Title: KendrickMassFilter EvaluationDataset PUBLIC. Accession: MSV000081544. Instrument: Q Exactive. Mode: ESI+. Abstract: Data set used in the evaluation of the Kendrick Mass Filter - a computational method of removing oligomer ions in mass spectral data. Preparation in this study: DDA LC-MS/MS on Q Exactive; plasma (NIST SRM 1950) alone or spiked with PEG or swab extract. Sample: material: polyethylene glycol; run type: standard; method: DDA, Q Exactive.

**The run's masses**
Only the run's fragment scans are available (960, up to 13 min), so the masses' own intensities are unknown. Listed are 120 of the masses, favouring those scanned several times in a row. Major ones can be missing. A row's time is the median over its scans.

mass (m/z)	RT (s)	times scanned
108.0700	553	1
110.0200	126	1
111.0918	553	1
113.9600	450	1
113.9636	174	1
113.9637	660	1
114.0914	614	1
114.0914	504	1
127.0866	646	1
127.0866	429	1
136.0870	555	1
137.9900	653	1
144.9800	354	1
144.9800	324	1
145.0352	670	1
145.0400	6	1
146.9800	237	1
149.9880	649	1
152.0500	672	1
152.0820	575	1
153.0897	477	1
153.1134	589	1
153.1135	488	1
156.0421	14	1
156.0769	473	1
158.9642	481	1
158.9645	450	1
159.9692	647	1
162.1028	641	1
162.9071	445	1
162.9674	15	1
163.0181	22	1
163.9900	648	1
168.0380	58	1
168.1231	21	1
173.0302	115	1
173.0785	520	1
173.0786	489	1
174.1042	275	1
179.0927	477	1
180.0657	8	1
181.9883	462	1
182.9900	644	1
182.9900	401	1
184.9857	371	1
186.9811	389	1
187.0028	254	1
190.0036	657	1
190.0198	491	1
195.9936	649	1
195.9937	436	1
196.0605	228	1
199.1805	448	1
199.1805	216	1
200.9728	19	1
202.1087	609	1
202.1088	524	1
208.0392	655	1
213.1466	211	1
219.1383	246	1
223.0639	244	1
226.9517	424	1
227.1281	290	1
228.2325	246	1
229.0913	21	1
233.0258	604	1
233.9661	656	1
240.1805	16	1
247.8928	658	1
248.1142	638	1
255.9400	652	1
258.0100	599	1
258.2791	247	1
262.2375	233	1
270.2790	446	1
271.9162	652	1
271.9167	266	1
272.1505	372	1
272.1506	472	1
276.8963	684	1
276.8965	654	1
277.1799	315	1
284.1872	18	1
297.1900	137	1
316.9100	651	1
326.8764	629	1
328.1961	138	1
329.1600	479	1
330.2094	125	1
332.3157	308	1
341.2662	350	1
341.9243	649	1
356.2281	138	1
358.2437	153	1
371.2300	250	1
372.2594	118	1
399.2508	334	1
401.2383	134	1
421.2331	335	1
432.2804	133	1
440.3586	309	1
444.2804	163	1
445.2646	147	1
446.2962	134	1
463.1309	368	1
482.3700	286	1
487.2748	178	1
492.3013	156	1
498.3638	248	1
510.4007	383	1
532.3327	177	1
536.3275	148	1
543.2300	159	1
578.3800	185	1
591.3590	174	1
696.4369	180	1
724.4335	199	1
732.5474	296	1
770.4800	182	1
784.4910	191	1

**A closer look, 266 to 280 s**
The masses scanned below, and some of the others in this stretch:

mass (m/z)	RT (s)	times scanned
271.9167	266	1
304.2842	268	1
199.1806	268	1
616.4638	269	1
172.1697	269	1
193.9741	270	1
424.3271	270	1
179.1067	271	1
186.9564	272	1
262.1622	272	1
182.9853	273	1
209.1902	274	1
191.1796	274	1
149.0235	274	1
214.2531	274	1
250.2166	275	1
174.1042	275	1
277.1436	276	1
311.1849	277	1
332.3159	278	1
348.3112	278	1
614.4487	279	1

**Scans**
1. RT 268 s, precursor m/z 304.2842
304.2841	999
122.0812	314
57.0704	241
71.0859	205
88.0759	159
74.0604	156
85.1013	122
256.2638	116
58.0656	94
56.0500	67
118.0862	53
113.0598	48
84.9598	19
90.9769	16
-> C17H38NO3+; most likely C17H37NO3 as [M+H]+. No structure assigned. Estimated probability 0.83.
Annotated peaks: m/z 56.0500 C3H6N+; m/z 57.0704 C4H9+; m/z 58.0656 C3H8N+; m/z 71.0859 C5H11+; m/z 74.0604 C3H8NO+; m/z 85.1013 C6H13+; m/z 88.0759 C4H10NO+; m/z 113.0598 C6H9O2+; m/z 118.0862 C5H12NO2+; m/z 122.0812 C4H12NO3+; m/z 256.2638 C16H34NO+ loss of CH4O2; m/z 304.2841 C17H38NO3+ (precursor)
Ranked candidates for C17H37NO3 [M+H]+: N,N-bis(2-hydroxyethyl)tridecan-1-amine oxide, CCCCCCCCCCCCC[N+]([O-])(CCO)CCO (49%); other (51%)

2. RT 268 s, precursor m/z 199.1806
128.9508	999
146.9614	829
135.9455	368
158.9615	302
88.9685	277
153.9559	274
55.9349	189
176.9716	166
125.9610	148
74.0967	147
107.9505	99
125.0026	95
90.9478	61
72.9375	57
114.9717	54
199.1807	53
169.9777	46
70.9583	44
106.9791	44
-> Reads as inorganic or metal-containing ion. Estimated probability 0.80.

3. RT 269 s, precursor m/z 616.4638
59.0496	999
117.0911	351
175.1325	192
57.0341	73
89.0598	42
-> [M+NH4]+ of C30H62O11, probably PPG (10), CC(O)COC(C)COC(C)COC(C)COC(C)COC(C)COC(C)COC(C)COC(C)COC(C)CO. Estimated probability 0.81.
Annotated peaks: m/z 57.0341 C3H5O+; m/z 59.0496 C3H7O+; m/z 89.0598 C4H9O2+ from *COC(C)CO; m/z 117.0911 C6H13O2+; m/z 175.1325 C9H19O3+
Ranked candidates for C30H62O11 [M+NH4]+: PPG (10), CC(O)COC(C)COC(C)COC(C)COC(C)COC(C)COC(C)COC(C)COC(C)COC(C)CO (81%); CC(O)COC(C)COC(C)COC(C)COC(C)COCC(C)OCC(C)OCC(C)OCC(C)OCC(C)O (6%); other (13%)

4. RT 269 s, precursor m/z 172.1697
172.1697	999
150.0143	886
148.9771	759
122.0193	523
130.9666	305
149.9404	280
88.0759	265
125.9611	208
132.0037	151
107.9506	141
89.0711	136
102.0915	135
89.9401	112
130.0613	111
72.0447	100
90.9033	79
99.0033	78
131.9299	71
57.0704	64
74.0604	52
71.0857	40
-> C10H22NO+; most likely C10H21NO as [M+H]+. No structure assigned. Some main peaks are unassigned, so the spectrum may be mixed.

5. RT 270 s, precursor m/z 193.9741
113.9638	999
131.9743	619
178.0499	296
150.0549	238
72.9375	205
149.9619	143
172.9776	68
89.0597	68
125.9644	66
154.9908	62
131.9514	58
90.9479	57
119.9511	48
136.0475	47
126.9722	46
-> Reads as inorganic or metal-containing ion. Estimated probability 0.80.

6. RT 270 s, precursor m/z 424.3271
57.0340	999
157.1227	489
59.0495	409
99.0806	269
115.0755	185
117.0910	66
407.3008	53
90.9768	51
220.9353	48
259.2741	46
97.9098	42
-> Tentatively C=CCOCC(C)OCC(C)OCC(C)OCC(C)OCC(C)OCC(C)O (C21H42O7, [M+NH4]+). Estimated probability 0.60.
Annotated peaks: m/z 57.0340 C3H5O+; m/z 59.0495 C3H7O+; m/z 99.0806 C6H11O+; m/z 115.0755 C6H11O2+; m/z 117.0910 C6H13O2+; m/z 157.1227 C9H17O2+; m/z 407.3008 C21H43O7+ loss of NH3
Ranked candidates for C21H42O7 [M+NH4]+: C=CCOCC(C)OCC(C)OCC(C)OCC(C)OCC(C)OCC(C)O (60%); C=CCOC(C)COC(C)COC(C)COC(C)COC(C)COC(C)CO (in silico) (3%); other (37%)

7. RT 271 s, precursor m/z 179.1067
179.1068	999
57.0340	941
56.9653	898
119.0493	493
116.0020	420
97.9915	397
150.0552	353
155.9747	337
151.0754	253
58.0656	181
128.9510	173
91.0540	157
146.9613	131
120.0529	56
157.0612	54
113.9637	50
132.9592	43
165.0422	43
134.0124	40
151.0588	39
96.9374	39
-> C11H15O2+; most likely C11H14O2 as [M+H]+. No structure assigned.

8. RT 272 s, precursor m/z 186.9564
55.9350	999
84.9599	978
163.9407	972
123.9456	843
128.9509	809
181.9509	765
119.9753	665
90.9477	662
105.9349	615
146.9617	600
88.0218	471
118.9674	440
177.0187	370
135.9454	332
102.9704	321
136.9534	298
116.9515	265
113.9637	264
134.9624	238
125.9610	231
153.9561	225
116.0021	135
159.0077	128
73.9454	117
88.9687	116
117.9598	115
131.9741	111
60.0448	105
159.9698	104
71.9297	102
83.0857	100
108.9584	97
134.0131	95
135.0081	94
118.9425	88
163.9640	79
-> Reads as inorganic or metal-containing ion. Estimated probability 0.80.

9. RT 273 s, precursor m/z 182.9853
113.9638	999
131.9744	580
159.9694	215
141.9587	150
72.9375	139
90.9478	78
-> Reads as inorganic or metal-containing ion. Estimated probability 0.80.

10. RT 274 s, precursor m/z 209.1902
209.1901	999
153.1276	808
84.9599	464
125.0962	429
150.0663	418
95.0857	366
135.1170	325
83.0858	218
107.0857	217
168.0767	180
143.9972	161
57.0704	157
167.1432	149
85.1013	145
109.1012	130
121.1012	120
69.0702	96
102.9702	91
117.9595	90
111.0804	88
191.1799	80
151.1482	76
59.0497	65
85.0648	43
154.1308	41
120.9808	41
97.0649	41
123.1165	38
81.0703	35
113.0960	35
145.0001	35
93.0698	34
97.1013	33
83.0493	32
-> Ion formula C14H25O+; adduct and structure open. Estimated probability 1.00.
Annotated peaks: m/z 57.0704 C4H9+; m/z 59.0497 C3H7O+; m/z 69.0702 C5H9+; m/z 81.0703 C6H9+; m/z 83.0493 C5H7O+; m/z 83.0858 C6H11+; m/z 85.0648 C5H9O+; m/z 85.1013 C6H13+; m/z 93.0698 C7H9+; m/z 95.0857 C7H11+; m/z 97.0649 C6H9O+; m/z 97.1013 C7H13+; m/z 107.0857 C8H11+; m/z 109.1012 C8H13+; m/z 111.0804 C7H11O+ loss of C7H14; m/z 113.0960 C7H13O+ loss of C7H12; m/z 121.1012 C9H13+ loss of C5H12O; m/z 123.1165 C9H15+ loss of C5H10O; m/z 125.0962 C8H13O+ loss of C6H12; m/z 135.1170 C10H15+ loss of C4H10O; m/z 151.1482 C11H19+ loss of C3H6O; m/z 153.1276 C10H17O+ loss of C4H8; m/z 167.1432 C11H19O+ loss of C3H6; m/z 191.1799 C14H23+ loss of H2O; m/z 209.1901 C14H25O+ (precursor)
Ranked candidates for C14H26O2 [M+H-H2O]+: 2,4,7,9-Tetramethyl-5-decyne-4,7-diol, CC(C)CC(C)(O)C#CC(C)(O)CC(C)C (29%); other (71%)

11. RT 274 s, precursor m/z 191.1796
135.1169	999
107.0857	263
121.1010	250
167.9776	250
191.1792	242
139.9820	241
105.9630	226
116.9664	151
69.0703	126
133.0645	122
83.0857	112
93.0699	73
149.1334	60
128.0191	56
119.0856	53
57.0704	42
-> Ion formula C14H23+; adduct and structure open. Estimated probability 1.00.
Annotated peaks: m/z 57.0704 C4H9+; m/z 69.0703 C5H9+; m/z 83.0857 C6H11+; m/z 93.0699 C7H9+ loss of C7H14; m/z 107.0857 C8H11+ loss of C6H12; m/z 119.0856 C9H11+ loss of C5H12; m/z 121.1010 C9H13+ loss of C5H10; m/z 135.1169 C10H15+ loss of C4H8; m/z 149.1334 C11H17+ loss of C3H6; m/z 191.1792 C14H23+ (precursor)
Ranked candidates for C14H24O [M+H-H2O]+: CC(C)=CC1(O)C2(C)CCC(C2)C1(C)C (8%); 2-methyl-4-(2,6,6-trimethylcyclohexen-1-yl)but-3-en-2-ol, CC1=C(C=CC(C)(C)O)C(C)(C)CCC1 (4%); 1,2,3,3,5,6-hexamethylbicyclo[2.2.2]oct-5-en-2-ol, CC1=C(C)C2(C)CCC1C(C)(C)C2(C)O (3%); other (85%)

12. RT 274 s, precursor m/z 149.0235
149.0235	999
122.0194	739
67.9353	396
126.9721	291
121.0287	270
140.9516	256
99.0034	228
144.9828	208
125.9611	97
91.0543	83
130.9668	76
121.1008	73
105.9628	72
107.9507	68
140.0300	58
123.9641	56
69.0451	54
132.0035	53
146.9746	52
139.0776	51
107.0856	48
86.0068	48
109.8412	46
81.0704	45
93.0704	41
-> Best ion formula, uncertain: C8H5O3+.

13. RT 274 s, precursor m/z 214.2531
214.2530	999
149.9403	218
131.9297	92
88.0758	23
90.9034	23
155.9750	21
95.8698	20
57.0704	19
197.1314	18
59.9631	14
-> Best ion formula, uncertain: C14H32N+.

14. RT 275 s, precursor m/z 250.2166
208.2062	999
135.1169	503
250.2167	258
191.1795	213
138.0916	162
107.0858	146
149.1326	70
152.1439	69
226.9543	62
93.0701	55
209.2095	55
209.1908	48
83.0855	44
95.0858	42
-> Ion formula C16H28NO+; adduct and structure open. Estimated probability 0.99.
Annotated peaks: m/z 83.0855 C6H11+; m/z 93.0701 C7H9+; m/z 95.0858 C7H11+; m/z 107.0858 C8H11+; m/z 135.1169 C10H15+; m/z 138.0916 C8H12NO+; m/z 149.1326 C11H17+; m/z 152.1439 C10H18N+ loss of C6H10O; m/z 191.1795 C14H23+ loss of C2H5NO; m/z 208.2062 C14H26N+ loss of C2H2O; m/z 209.1908 C14H25O+ loss of C2H3N; m/z 250.2167 C16H28NO+ (precursor)

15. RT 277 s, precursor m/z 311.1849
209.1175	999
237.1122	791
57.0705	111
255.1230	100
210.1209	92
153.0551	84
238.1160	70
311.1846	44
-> C17H27O5+; most likely C17H26O5 as [M+H]+. No structure assigned. Estimated probability 0.83.
Annotated peaks: m/z 57.0705 C4H9+; m/z 153.0551 C8H9O3+; m/z 209.1175 C12H17O3+; m/z 237.1122 C13H17O4+ loss of C4H10O; m/z 255.1230 C13H19O5+ loss of C4H8; m/z 311.1846 C17H27O5+ (precursor)

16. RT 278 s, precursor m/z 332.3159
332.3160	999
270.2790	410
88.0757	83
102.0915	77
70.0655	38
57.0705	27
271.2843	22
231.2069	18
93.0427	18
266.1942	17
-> C19H42NO3+; most likely C19H41NO3 as [M+H]+. No structure assigned. Estimated probability 0.90.
Annotated peaks: m/z 57.0705 C4H9+; m/z 70.0655 C4H8N+; m/z 88.0757 C4H10NO+; m/z 102.0915 C5H12NO+; m/z 270.2790 C17H36NO+ loss of C2H6O2; m/z 332.3160 C19H42NO3+ (precursor)
Ranked candidates for C19H41NO3 [M+H]+: CCCCCCCCCCCCCN(CCO)CCOCCO (in silico) (20%); other (80%)

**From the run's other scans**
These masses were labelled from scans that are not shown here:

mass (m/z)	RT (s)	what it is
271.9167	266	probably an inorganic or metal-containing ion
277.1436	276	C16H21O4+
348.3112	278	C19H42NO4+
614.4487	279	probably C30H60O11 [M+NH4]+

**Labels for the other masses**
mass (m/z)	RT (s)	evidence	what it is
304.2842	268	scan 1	probably C17H37NO3 [M+H]+
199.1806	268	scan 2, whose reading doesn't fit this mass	unknown
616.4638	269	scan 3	likely PPG (10), C30H62O11 [M+NH4]+, usually a lab contaminant
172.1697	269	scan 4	probably C10H21NO [M+H]+ (the spectrum may be mixed)
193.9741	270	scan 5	probably an inorganic or metal-containing ion
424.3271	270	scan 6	tentatively C=CCOCC(C)OCC(C)OCC(C)OCC(C)OCC(C)OCC(C)O, C21H42O7 [M+NH4]+, usually a lab contaminant
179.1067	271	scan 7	probably C11H14O2 [M+H]+
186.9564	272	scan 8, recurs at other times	probably an inorganic or metal-containing ion (perhaps background, or a peak's tail)
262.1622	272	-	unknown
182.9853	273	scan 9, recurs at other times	probably an inorganic or metal-containing ion (perhaps background, or a peak's tail)
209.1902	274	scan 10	C14H25O+
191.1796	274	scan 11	C14H23+
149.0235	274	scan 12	tentatively C8H5O3+
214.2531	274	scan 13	tentatively C14H32N+
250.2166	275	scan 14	C16H28NO+
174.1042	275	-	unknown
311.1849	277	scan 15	probably C17H26O5 [M+H]+
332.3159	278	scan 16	probably C19H41NO3 [M+H]+